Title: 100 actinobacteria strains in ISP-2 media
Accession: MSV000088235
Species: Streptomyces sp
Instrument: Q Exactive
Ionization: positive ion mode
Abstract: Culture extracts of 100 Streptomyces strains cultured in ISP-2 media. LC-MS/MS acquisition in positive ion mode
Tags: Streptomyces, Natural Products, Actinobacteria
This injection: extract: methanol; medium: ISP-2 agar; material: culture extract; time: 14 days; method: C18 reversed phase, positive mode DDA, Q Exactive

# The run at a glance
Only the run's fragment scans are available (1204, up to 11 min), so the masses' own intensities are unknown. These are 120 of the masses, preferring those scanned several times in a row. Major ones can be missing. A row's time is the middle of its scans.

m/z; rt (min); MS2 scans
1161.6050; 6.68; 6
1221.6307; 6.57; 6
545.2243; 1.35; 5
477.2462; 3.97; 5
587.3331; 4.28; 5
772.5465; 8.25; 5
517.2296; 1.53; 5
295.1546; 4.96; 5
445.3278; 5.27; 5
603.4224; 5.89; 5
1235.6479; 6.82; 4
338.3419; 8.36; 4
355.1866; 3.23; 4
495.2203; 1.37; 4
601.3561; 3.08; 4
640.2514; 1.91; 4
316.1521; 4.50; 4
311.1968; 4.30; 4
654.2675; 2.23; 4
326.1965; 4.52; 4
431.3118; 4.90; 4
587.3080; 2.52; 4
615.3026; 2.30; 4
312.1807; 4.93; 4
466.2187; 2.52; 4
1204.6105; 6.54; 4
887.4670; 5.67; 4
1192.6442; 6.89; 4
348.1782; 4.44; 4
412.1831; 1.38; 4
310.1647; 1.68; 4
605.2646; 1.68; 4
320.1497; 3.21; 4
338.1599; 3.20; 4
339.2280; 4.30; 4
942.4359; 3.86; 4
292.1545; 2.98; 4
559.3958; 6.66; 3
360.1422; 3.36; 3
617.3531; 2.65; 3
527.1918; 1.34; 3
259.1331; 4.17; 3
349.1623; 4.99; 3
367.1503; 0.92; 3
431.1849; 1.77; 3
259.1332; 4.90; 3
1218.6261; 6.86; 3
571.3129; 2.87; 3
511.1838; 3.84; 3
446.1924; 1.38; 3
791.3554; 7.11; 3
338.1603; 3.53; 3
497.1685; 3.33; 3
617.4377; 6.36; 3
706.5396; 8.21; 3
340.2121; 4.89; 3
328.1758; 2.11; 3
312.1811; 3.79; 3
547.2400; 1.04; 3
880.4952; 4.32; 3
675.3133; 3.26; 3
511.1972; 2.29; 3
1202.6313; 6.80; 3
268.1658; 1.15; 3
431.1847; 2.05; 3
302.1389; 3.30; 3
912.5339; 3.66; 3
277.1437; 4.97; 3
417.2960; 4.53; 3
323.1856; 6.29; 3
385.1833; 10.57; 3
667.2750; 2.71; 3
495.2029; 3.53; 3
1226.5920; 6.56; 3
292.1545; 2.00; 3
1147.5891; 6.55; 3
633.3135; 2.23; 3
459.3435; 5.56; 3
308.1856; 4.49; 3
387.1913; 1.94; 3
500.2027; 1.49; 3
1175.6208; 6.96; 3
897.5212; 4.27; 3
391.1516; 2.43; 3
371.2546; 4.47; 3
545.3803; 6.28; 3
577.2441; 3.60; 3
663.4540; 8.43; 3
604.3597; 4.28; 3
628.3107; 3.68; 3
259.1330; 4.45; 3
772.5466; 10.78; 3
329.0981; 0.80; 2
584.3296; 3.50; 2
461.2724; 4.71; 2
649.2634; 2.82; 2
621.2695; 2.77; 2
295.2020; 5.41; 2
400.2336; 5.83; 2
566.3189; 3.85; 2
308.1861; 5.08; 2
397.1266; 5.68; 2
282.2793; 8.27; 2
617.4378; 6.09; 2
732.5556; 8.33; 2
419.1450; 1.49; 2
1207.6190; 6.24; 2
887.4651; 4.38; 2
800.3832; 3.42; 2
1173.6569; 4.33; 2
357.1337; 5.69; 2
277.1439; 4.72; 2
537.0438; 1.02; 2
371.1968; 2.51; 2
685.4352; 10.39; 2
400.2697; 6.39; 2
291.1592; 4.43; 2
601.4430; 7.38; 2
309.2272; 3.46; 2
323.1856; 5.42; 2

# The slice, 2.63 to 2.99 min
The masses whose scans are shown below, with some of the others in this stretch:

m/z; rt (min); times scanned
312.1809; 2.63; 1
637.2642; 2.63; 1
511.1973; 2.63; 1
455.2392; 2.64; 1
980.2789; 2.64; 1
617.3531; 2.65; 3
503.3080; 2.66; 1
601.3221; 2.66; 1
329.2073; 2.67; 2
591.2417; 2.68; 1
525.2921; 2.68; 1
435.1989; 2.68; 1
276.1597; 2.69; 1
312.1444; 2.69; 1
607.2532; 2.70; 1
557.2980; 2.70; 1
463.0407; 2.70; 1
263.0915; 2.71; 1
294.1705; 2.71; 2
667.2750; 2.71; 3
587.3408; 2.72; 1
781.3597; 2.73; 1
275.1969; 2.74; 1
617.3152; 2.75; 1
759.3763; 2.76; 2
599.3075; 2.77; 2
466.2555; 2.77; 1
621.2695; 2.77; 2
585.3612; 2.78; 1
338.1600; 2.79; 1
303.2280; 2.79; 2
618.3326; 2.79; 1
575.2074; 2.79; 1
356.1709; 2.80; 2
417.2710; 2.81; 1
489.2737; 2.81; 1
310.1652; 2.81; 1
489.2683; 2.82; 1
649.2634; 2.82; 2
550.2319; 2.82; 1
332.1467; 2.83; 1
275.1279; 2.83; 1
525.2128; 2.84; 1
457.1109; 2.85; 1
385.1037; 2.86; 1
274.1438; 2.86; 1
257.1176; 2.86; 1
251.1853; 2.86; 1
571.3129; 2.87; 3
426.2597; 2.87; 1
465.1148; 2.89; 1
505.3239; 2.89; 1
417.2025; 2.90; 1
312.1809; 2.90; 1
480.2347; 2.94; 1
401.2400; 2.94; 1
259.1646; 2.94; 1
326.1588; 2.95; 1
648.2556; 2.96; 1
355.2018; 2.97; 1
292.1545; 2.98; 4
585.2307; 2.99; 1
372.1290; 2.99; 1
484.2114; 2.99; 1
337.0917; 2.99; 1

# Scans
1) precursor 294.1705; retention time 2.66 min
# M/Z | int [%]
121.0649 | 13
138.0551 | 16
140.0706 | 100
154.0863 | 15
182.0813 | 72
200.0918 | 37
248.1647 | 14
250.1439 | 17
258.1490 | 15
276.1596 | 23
The ion is C16H24NO4+.
Peak formulas, by exact mass:
m/z 276.1596 C16H22NO3+ (H2O lost)
m/z 258.1490 C16H20NO2+ (2 H2O lost)
m/z 250.1439 C14H20NO3+ (C2H4O lost)
m/z 248.1647 C15H22NO2+ (CH2O2 lost)
m/z 200.0918 C9H14NO4+ (C7H10 lost)
m/z 182.0813 C9H12NO3+
m/z 154.0863 C8H12NO2+
m/z 140.0706 C7H10NO2+
m/z 138.0551 C7H8NO2+
m/z 121.0649 C8H9O+

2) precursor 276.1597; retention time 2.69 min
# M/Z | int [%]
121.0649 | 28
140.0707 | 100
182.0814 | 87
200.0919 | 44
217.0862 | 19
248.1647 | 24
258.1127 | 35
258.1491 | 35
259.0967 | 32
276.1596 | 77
The ion is C16H22NO3+.
Peak formulas, by exact mass:
m/z 276.1596 C16H22NO3+ (precursor)
m/z 258.1491 C16H20NO2+ (H2O lost)
m/z 248.1647 C15H22NO2+ (CO lost)
m/z 217.0862 C13H13O3+ (C3H9N lost)
m/z 182.0814 C9H12NO3+ (C7H10 lost)
m/z 140.0707 C7H10NO2+
m/z 121.0649 C8H9O+

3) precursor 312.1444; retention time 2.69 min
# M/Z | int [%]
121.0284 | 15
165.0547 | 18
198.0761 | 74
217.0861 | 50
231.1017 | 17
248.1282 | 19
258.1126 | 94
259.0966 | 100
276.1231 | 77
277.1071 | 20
The ion is C15H22NO6+.
Peak formulas, by exact mass:
m/z 277.1071 C15H17O5+ (H2O + NH3 lost)
m/z 276.1231 C15H18NO4+ (2 H2O lost)
m/z 259.0966 C15H15O4+ (2 H2O + NH3 lost)
m/z 258.1126 C15H16NO3+ (3 H2O lost)
m/z 248.1282 C14H18NO3+ (CH2O2 + H2O lost)
m/z 231.1017 C14H15O3+
m/z 217.0861 C13H13O3+
m/z 198.0761 C9H12NO4+
m/z 165.0547 C9H9O3+
m/z 121.0284 C7H5O2+

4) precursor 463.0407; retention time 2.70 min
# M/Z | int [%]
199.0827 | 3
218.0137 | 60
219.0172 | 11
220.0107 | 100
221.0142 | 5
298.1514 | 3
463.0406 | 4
Ranked ion formulas (unconfirmed): C14H17N4O10P2+, score 0.20. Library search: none.

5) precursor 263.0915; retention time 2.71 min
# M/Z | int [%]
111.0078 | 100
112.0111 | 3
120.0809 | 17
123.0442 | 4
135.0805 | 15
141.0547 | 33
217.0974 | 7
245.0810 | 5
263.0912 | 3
Small ions: 120.0809 C8H10N+, 111.0078 C5H3O3+. Commonly read as 120.0809 (phenylalanine immonium), though other structures fit. No formula scored well. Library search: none.

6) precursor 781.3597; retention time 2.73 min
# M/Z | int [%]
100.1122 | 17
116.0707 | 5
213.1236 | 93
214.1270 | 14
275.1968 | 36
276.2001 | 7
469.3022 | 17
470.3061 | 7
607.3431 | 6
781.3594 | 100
Ion C33H54N6NaO14+, likely [M+Na]+ of C33H54N6O14; structure open. This ion alone may not settle the call.
Peak formulas, by exact mass:
m/z 781.3594 C33H54N6NaO14+ (precursor)
m/z 213.1236 C10H17N2O3+
m/z 116.0707 C5H10NO2+
m/z 100.1122 C6H14N+

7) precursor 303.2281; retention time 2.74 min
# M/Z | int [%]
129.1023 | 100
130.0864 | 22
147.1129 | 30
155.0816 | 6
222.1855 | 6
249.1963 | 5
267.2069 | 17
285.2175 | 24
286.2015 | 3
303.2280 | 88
Ion C15H31N2O4+, likely [M+H]+ of C15H30N2O4; structure open. Class: Carboxylic acids and derivatives.
Peak formulas, by exact mass:
m/z 303.2280 C15H31N2O4+ (precursor)
m/z 285.2175 C15H29N2O3+ (H2O lost)
m/z 267.2069 C15H27N2O2+ (2 H2O lost)
m/z 249.1963 C15H25N2O+ (3 H2O lost)
m/z 222.1855 C14H24NO+
m/z 155.0816 C7H11N2O2+
m/z 147.1129 C6H15N2O2+
m/z 130.0864 C6H12NO2+
m/z 129.1023 C6H13N2O+
Structure candidates for C15H30N2O4 [M+H]+, most likely first:
CCCCCCC(O)CC(=O)NC(CCCCN)C(=O)O (in silico): 0.17
none of these: 0.83

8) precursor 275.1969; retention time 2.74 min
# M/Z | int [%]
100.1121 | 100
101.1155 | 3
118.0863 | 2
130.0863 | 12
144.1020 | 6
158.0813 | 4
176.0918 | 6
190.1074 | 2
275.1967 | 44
The ion is C13H27N2O4+.
Peak formulas, by exact mass:
m/z 275.1967 C13H27N2O4+ (precursor)
m/z 176.0918 C7H14NO4+ (C6H13N lost)
m/z 144.1020 C7H14NO2+
m/z 130.0863 C6H12NO2+
m/z 100.1121 C6H14N+

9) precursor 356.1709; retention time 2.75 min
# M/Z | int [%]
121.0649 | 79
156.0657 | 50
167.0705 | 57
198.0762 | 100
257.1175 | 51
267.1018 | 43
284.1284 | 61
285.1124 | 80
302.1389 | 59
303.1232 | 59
Ion C17H26NO7+, likely [M+H]+ of C17H25NO7; structure open.
Peak formulas, by exact mass:
m/z 303.1232 C17H19O5+ (2 H2O + NH3 lost)
m/z 302.1389 C17H20NO4+ (3 H2O lost)
m/z 285.1124 C17H17O4+
m/z 284.1284 C17H18NO3+
m/z 267.1018 C17H15O3+
m/z 257.1175 C16H17O3+
m/z 198.0762 C9H12NO4+
m/z 167.0705 C9H11O3+
m/z 156.0657 C7H10NO3+
m/z 121.0649 C8H9O+

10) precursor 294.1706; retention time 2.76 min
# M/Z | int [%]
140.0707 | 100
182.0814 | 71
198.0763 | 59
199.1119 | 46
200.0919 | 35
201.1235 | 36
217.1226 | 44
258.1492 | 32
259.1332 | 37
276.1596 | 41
The ion is C16H24NO4+.
Peak formulas, by exact mass:
m/z 276.1596 C16H22NO3+ (H2O lost)
m/z 259.1332 C16H19O3+ (H2O + NH3 lost)
m/z 258.1492 C16H20NO2+ (2 H2O lost)
m/z 217.1226 C14H17O2+ (C2H7NO2 lost)
m/z 200.0919 C9H14NO4+ (C7H10 lost)
m/z 199.1119 C14H15O+
m/z 198.0763 C9H12NO4+ (C7H12 lost)
m/z 182.0814 C9H12NO3+
m/z 140.0707 C7H10NO2+

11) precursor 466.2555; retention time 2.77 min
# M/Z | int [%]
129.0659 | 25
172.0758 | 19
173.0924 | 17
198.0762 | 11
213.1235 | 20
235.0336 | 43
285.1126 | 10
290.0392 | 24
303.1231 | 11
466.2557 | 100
Small ions: 129.0659 C5H9N2O2+. No formula scored well. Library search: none.

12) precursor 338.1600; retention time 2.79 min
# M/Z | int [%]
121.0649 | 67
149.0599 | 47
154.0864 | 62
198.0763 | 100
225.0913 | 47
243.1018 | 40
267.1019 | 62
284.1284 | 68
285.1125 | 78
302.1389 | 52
Comes out with scan 9, and the two masses fit one molecule, C17H25NO7, as [M+H]+ there and [M+H-H2O]+ here. That would make the ion C17H24NO6+.
Peak formulas, by exact mass:
m/z 302.1389 C17H20NO4+ (2 H2O lost)
m/z 285.1125 C17H17O4+ (2 H2O + NH3 lost)
m/z 284.1284 C17H18NO3+ (3 H2O lost)
m/z 267.1019 C17H15O3+
m/z 243.1018 C15H15O3+
m/z 225.0913 C15H13O2+
m/z 198.0763 C9H12NO4+
m/z 154.0864 C8H12NO2+
m/z 149.0599 C9H9O2+
m/z 121.0649 C8H9O+

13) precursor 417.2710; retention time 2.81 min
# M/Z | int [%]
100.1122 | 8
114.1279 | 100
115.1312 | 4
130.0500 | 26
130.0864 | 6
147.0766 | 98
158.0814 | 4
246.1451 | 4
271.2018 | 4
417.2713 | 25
Ion C19H37N4O6+, likely [M+H]+ of C19H36N4O6; structure open.
Peak formulas, by exact mass:
m/z 417.2713 C19H37N4O6+ (precursor)
m/z 246.1451 C10H20N3O4+
m/z 147.0766 C5H11N2O3+
m/z 130.0864 C6H12NO2+
m/z 130.0500 C5H8NO3+
m/z 114.1279 C7H16N+
m/z 100.1122 C6H14N+

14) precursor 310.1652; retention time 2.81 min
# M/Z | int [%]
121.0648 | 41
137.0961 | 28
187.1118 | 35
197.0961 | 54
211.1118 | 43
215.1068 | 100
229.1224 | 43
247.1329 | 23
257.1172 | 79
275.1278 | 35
The ion is C16H24NO5+.
Peak formulas, by exact mass:
m/z 275.1278 C16H19O4+ (H2O + NH3 lost)
m/z 257.1172 C16H17O3+ (2 H2O + NH3 lost)
m/z 247.1329 C15H19O3+ (CH5NO2 lost)
m/z 229.1224 C15H17O2+
m/z 215.1068 C14H15O2+
m/z 211.1118 C15H15O+
m/z 197.0961 C14H13O+
m/z 187.1118 C13H15O+
m/z 137.0961 C9H13O+
m/z 121.0648 C8H9O+

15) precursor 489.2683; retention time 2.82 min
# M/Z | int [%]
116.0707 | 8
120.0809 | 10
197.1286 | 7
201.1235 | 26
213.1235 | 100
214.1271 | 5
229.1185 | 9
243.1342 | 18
Tentative composition C25H37N4O6+. This scan alone may not settle the call.
Peak formulas, by exact mass:
m/z 243.1342 C11H19N2O4+
m/z 229.1185 C10H17N2O4+
m/z 213.1235 C10H17N2O3+
m/z 201.1235 C9H17N2O3+
m/z 197.1286 C10H17N2O2+
m/z 120.0809 C8H10N+
m/z 116.0707 C5H10NO2+
Structure candidates for C25H36N4O6 [M+H]+, most likely first:
CC(C)CC(N)C(=O)N1CCCC1C(=O)NC(Cc1ccc(O)cc1)C(=O)N1CCCC1C(=O)O: 0.18
CCC(C)C(N)C(=O)N1CCCC1C(=O)NC(Cc1ccc(O)cc1)C(=O)N1CCCC1C(=O)O (in silico): 0.03
none of these: 0.79

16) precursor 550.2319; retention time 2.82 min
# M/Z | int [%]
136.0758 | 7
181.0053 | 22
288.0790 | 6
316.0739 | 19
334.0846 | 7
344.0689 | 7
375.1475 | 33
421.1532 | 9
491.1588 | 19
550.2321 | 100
Precursor loses C3H9N to 491.1588. Small ions: 136.0758 C8H10NO+. Commonly read as 136.0758 (tyrosine immonium), though other structures fit. No formula scored well. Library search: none.

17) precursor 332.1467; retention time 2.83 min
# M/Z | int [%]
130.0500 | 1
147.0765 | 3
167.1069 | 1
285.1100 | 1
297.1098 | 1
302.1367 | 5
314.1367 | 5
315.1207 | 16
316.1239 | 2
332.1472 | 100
Ion C16H23NNaO5+, likely [M+Na]+ of C16H23NO5; structure open.
Peak formulas, by exact mass:
m/z 332.1472 C16H23NNaO5+ (precursor)
m/z 315.1207 C16H20NaO5+ (NH3 lost)
m/z 314.1367 C16H21NNaO4+ (H2O lost)
m/z 302.1367 C15H21NNaO4+ (CH2O lost)
m/z 285.1100 C15H18NaO4+ (CH5NO lost)
m/z 167.1069 C10H15O2+
m/z 130.0500 C5H8NO3+

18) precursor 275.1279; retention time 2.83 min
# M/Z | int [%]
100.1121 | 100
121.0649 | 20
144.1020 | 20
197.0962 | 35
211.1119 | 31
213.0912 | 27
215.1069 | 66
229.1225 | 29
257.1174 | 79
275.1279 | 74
Ion C16H19O4+, likely [M+H]+ of C16H18O4; structure open.
Peak formulas, by exact mass:
m/z 275.1279 C16H19O4+ (precursor)
m/z 257.1174 C16H17O3+ (H2O lost)
m/z 229.1225 C15H17O2+ (CH2O2 lost)
m/z 215.1069 C14H15O2+ (C2H4O2 lost)
m/z 213.0912 C14H13O2+ (C2H6O2 lost)
m/z 211.1119 C15H15O+ (CH2O2 + H2O lost)
m/z 197.0962 C14H13O+ (C2H6O3 lost)
m/z 121.0649 C8H9O+

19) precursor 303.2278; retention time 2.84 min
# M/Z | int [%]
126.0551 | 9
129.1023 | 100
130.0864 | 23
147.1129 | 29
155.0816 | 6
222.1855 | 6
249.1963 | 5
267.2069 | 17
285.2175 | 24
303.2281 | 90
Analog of 3-hydroxynonanoyl 2-aminopentanoic acid (CCCCCCC(O)CC(=O)NC(CCC)C(=O)O); mass difference +29.0265, +CH3N. Ion C15H31N2O4+, neutral C15H30N2O4. The formula is firmer than the structure.
Peak formulas, by exact mass:
m/z 303.2281 C15H31N2O4+ (precursor)
m/z 285.2175 C15H29N2O3+ (H2O lost)
m/z 267.2069 C15H27N2O2+ (2 H2O lost)
m/z 147.1129 C6H15N2O2+
m/z 130.0864 C6H12NO2+
m/z 129.1023 C6H13N2O+

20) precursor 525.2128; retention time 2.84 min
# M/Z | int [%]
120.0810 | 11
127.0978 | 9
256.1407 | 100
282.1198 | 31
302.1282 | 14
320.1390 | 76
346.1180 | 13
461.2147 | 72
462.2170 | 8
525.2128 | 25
Small ions: 127.0978 C5H11N4+, 120.0810 C8H10N+. Ranked ion formulas (unconfirmed): C22H33N6O7S+, score 0.19. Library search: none.

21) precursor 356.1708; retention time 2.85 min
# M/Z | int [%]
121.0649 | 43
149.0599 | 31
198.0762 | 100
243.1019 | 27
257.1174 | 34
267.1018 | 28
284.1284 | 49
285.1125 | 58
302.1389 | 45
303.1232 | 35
Ion C17H26NO7+, likely [M+H]+ of C17H25NO7; structure open.
Peak formulas, by exact mass:
m/z 303.1232 C17H19O5+ (2 H2O + NH3 lost)
m/z 302.1389 C17H20NO4+ (3 H2O lost)
m/z 285.1125 C17H17O4+
m/z 284.1284 C17H18NO3+
m/z 267.1018 C17H15O3+
m/z 257.1174 C16H17O3+
m/z 243.1019 C15H15O3+
m/z 198.0762 C9H12NO4+
m/z 149.0599 C9H9O2+
m/z 121.0649 C8H9O+

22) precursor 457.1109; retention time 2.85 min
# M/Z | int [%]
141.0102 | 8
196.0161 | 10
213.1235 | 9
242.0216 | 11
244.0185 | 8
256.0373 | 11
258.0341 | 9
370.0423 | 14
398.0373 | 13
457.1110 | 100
Precursor loses C3H9N to 398.0373. No formula scored well. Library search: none.

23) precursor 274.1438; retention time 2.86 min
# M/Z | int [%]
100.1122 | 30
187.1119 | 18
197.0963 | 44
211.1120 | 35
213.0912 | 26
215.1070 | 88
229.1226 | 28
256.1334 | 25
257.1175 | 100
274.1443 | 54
The ion is C16H20NO3+.
Peak formulas, by exact mass:
m/z 274.1443 C16H20NO3+ (precursor)
m/z 257.1175 C16H17O3+ (NH3 lost)
m/z 256.1334 C16H18NO2+ (H2O lost)
m/z 229.1226 C15H17O2+ (CH3NO lost)
m/z 215.1070 C14H15O2+ (C2H5NO lost)
m/z 213.0912 C14H13O2+ (C2H7NO lost)
m/z 211.1120 C15H15O+ (CH5NO2 lost)
m/z 197.0963 C14H13O+ (C2H7NO2 lost)
m/z 187.1119 C13H15O+ (C3H5NO2 lost)
m/z 100.1122 C6H14N+

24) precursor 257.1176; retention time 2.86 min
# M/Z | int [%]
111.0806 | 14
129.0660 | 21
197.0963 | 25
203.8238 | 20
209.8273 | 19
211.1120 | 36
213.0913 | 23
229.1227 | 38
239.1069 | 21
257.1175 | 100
Appears at about the same time as scan 18, and together they fit one molecule, C16H18O4, as [M+H]+ there and [M+H-H2O]+ here. So this ion is probably C16H17O3+.
Peak formulas, by exact mass:
m/z 257.1175 C16H17O3+ (precursor)
m/z 239.1069 C16H15O2+ (H2O lost)
m/z 229.1227 C15H17O2+ (CO lost)
m/z 213.0913 C14H13O2+ (C2H4O lost)
m/z 211.1120 C15H15O+ (CH2O2 lost)
m/z 197.0963 C14H13O+ (C2H4O2 lost)
m/z 111.0806 C7H11O+

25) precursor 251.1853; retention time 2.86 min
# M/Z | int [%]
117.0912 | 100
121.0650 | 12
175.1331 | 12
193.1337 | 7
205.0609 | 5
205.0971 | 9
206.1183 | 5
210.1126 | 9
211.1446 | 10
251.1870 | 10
Tentative composition C12H27O5+.
Peak formulas, by exact mass:
m/z 251.1870 C12H27O5+ (precursor)
m/z 175.1331 C9H19O3+ (C3H8O2 lost)
m/z 121.0650 C8H9O+
m/z 117.0912 C6H13O2+

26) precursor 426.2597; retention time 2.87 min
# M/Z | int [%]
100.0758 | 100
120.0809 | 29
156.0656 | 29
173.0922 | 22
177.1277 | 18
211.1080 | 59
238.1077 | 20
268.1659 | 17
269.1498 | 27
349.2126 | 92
Tentative composition C21H36N3O6+.
Peak formulas, by exact mass:
m/z 349.2126 C19H29N2O4+ (C2H7NO2 lost)
m/z 269.1498 C13H21N2O4+
m/z 268.1659 C13H22N3O3+
m/z 238.1077 C12H16NO4+
m/z 211.1080 C10H15N2O3+
m/z 177.1277 C12H17O+
m/z 173.0922 C7H13N2O3+
m/z 156.0656 C7H10NO3+
m/z 120.0809 C8H10N+
m/z 100.0758 C5H10NO+

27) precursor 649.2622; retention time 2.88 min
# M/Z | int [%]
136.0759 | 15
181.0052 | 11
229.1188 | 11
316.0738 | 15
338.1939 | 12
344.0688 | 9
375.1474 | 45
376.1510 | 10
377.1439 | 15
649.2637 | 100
Small ions: 136.0759 C8H10NO+. Commonly read as 136.0759 (tyrosine immonium), though other structures fit. No formula scored well. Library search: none.

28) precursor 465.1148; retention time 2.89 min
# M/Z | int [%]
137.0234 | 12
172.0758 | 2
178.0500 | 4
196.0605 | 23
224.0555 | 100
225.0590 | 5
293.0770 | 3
Tentatively 2,3-dihydroxy-N-benzoylserine dimer, O=C(NC(COC(=O)C(CO)NC(=O)c1cccc(O)c1O)C(=O)O)c1cccc(O)c1O (C20H20N2O11, [M+H]+).
Peak formulas, by exact mass:
m/z 224.0555 C10H10NO5+
m/z 196.0605 C9H10NO4+
m/z 137.0234 C7H5O3+
Structure candidates for C20H20N2O11 [M+H]+, most likely first:
2,3-dihydroxy-N-benzoylserine dimer, O=C(NC(COC(=O)C(CO)NC(=O)c1cccc(O)c1O)C(=O)O)c1cccc(O)c1O: 0.57
none of these: 0.43

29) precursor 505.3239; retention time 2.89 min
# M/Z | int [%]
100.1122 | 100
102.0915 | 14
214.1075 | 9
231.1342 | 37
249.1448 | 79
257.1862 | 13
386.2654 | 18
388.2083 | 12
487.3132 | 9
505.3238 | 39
Small ions: 102.0915 C5H12NO+, 100.1122 C6H14N+. Ranked ion formulas (unconfirmed): C23H45N4O8+, score 0.10. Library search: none.

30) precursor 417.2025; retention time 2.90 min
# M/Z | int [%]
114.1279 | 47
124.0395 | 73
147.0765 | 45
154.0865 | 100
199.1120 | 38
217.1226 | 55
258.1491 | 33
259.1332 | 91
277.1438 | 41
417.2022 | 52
Ranked ion formulas (unconfirmed): C22H29N2O6+, score 0.56. If right, neutral C22H28N2O6, [M+H]+. Assuming C22H29N2O6+: assigned product ions: 277.1438 C16H21O4+, 259.1332 C16H19O3+, 258.1491 C16H20NO2+, 217.1226 C14H17O2+, 199.1120 C14H15O+, 154.0865 C8H12NO2+, 147.0765 C5H11N2O3+, 124.0395 C6H6NO2+, 114.1279 C7H16N+. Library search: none.

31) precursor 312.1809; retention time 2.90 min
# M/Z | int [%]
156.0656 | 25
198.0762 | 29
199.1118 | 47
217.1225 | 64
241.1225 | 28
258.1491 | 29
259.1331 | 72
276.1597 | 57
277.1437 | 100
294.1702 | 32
The ion is C16H26NO5+.
Peak formulas, by exact mass:
m/z 294.1702 C16H24NO4+ (H2O lost)
m/z 277.1437 C16H21O4+ (H2O + NH3 lost)
m/z 276.1597 C16H22NO3+ (2 H2O lost)
m/z 259.1331 C16H19O3+ (2 H2O + NH3 lost)
m/z 258.1491 C16H20NO2+ (3 H2O lost)
m/z 241.1225 C16H17O2+
m/z 217.1225 C14H17O2+
m/z 199.1118 C14H15O+
m/z 198.0762 C9H12NO4+
m/z 156.0656 C7H10NO3+

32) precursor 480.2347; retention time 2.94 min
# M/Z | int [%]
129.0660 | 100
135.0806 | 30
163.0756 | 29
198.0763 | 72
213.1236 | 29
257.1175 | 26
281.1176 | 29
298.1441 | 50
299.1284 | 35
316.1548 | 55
Small ions: 135.0806 C9H11O+, 129.0660 C5H9N2O2+. Ranked ion formulas (unconfirmed): C23H34N3O8+, score 0.09. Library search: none.

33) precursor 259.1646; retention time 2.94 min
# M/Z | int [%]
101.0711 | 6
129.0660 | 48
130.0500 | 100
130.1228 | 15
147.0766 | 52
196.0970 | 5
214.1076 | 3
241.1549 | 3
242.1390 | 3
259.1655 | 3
[M+H]+ of C12H22N2O4; a weak lead is 4-methylhexanoylglutamine, CCC(C)CCC(=O)NC(CCC(N)=O)C(=O)O or something close to it. Class: Carboxylic acids and derivatives.
Peak formulas, by exact mass:
m/z 259.1655 C12H23N2O4+ (precursor)
m/z 196.0970 C10H14NO3+
m/z 147.0766 C5H11N2O3+
m/z 130.1228 C7H16NO+
m/z 130.0500 C5H8NO3+
m/z 129.0660 C5H9N2O2+
m/z 101.0711 C4H9N2O+

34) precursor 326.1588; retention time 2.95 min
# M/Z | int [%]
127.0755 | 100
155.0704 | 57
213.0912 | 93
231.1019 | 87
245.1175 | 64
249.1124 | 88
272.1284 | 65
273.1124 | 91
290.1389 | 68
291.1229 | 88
The ion is C16H24NO6+.
Peak formulas, by exact mass:
m/z 291.1229 C16H19O5+ (H2O + NH3 lost)
m/z 290.1389 C16H20NO4+ (2 H2O lost)
m/z 273.1124 C16H17O4+ (2 H2O + NH3 lost)
m/z 272.1284 C16H18NO3+ (3 H2O lost)
m/z 249.1124 C14H17O4+ (C2H7NO2 lost)
m/z 245.1175 C15H17O3+
m/z 231.1019 C14H15O3+
m/z 213.0912 C14H13O2+
m/z 155.0704 C8H11O3+
m/z 127.0755 C7H11O2+

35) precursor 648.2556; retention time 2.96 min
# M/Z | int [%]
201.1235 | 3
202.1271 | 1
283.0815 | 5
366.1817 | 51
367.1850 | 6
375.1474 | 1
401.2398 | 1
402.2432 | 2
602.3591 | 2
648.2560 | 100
Ranked ion formulas (unconfirmed): C34H38N3O10+, score 0.09. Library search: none.

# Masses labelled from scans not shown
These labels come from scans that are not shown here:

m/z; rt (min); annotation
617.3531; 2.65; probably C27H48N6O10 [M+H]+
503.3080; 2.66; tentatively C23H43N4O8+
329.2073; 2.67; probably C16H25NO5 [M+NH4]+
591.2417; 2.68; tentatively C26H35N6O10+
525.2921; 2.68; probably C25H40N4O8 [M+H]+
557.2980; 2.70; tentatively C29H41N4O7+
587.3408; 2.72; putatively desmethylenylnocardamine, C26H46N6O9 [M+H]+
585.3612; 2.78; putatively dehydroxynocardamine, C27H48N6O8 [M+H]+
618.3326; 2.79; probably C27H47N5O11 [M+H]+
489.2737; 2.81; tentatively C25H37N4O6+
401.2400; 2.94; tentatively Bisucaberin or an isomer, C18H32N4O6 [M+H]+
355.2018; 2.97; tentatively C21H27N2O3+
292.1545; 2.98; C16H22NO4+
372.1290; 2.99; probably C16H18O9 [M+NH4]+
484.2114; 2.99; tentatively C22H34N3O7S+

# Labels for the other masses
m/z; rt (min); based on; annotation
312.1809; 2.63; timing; probably [M+H]+ of the molecule that gives 329.2073 (C16H25NO5)
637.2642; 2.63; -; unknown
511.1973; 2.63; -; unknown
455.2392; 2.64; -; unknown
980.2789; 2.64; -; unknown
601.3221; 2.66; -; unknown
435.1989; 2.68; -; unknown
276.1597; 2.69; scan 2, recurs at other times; C16H22NO3+ (perhaps background, or a peak's tail)
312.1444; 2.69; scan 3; C15H22NO6+
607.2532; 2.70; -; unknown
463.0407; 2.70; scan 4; unknown
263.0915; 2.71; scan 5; unknown
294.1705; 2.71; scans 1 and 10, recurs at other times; C16H24NO4+ (perhaps background, or a peak's tail)
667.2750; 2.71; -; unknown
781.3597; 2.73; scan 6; probably C33H54N6O14 [M+Na]+
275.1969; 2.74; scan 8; C13H27N2O4+
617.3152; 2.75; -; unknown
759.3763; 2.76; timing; probably [M+H]+ of the molecule that gives 781.3597 (C33H54N6O14)
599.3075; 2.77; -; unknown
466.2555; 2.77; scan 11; unknown
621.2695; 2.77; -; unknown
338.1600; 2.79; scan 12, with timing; probably [M+H-H2O]+ of the molecule that gives 356.1709 (C17H25NO7)
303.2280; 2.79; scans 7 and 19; probably C15H30N2O4 [M+H]+
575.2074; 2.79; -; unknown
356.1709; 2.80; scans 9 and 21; probably C17H25NO7 [M+H]+
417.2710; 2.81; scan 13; probably C19H36N4O6 [M+H]+
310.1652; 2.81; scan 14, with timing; probably [M+H]+ of the molecule that gives 332.1467 (C16H23NO5)
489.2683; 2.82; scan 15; tentatively C25H37N4O6+
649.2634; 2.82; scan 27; unknown
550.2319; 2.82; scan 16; unknown
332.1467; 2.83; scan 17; probably C16H23NO5 [M+Na]+
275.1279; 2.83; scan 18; probably C16H18O4 [M+H]+
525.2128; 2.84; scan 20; unknown
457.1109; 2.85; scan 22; unknown
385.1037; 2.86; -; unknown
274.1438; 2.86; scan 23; C16H20NO3+
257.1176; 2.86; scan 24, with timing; probably [M+H-H2O]+ of the molecule that gives 275.1279 (C16H18O4)
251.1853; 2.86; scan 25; tentatively C12H27O5+
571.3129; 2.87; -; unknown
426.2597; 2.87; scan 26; tentatively C21H36N3O6+
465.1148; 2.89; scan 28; tentatively 2,3-dihydroxy-N-benzoylserine dimer, C20H20N2O11 [M+H]+
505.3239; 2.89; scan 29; unknown
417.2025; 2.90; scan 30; unknown
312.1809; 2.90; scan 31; C16H26NO5+
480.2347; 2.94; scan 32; unknown
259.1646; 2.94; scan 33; tentatively 4-methylhexanoylglutamine or an isomer, C12H22N2O4 [M+H]+
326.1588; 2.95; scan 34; C16H24NO6+
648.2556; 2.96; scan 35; unknown
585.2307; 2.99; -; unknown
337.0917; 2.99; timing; probably [M+H-H2O]+ of the molecule that gives 372.1290 (C16H18O9)

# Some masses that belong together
- At 2.67 min, 2 masses probably come from one molecule, C16H25NO5: 329.2073 [M+NH4]+ and 312.1809 [M+H]+.
- At 2.73 min, 2 masses probably come from one molecule, C33H54N6O14: 781.3597 [M+Na]+ and 759.3763 [M+H]+.
- At 2.80 min, 2 masses probably come from one molecule, C17H25NO7: 356.1709 [M+H]+ and 338.1600 [M+H-H2O]+.
- At 2.83 min, 2 masses probably come from one molecule, C16H23NO5: 332.1467 [M+Na]+ and 310.1652 [M+H]+.
- At 2.83 min, 2 masses probably come from one molecule, C16H18O4: 275.1279 [M+H]+ and 257.1176 [M+H-H2O]+.
- At 2.99 min, 2 masses probably come from one molecule, C16H18O9: 372.1290 [M+NH4]+ and 337.0917 [M+H-H2O]+.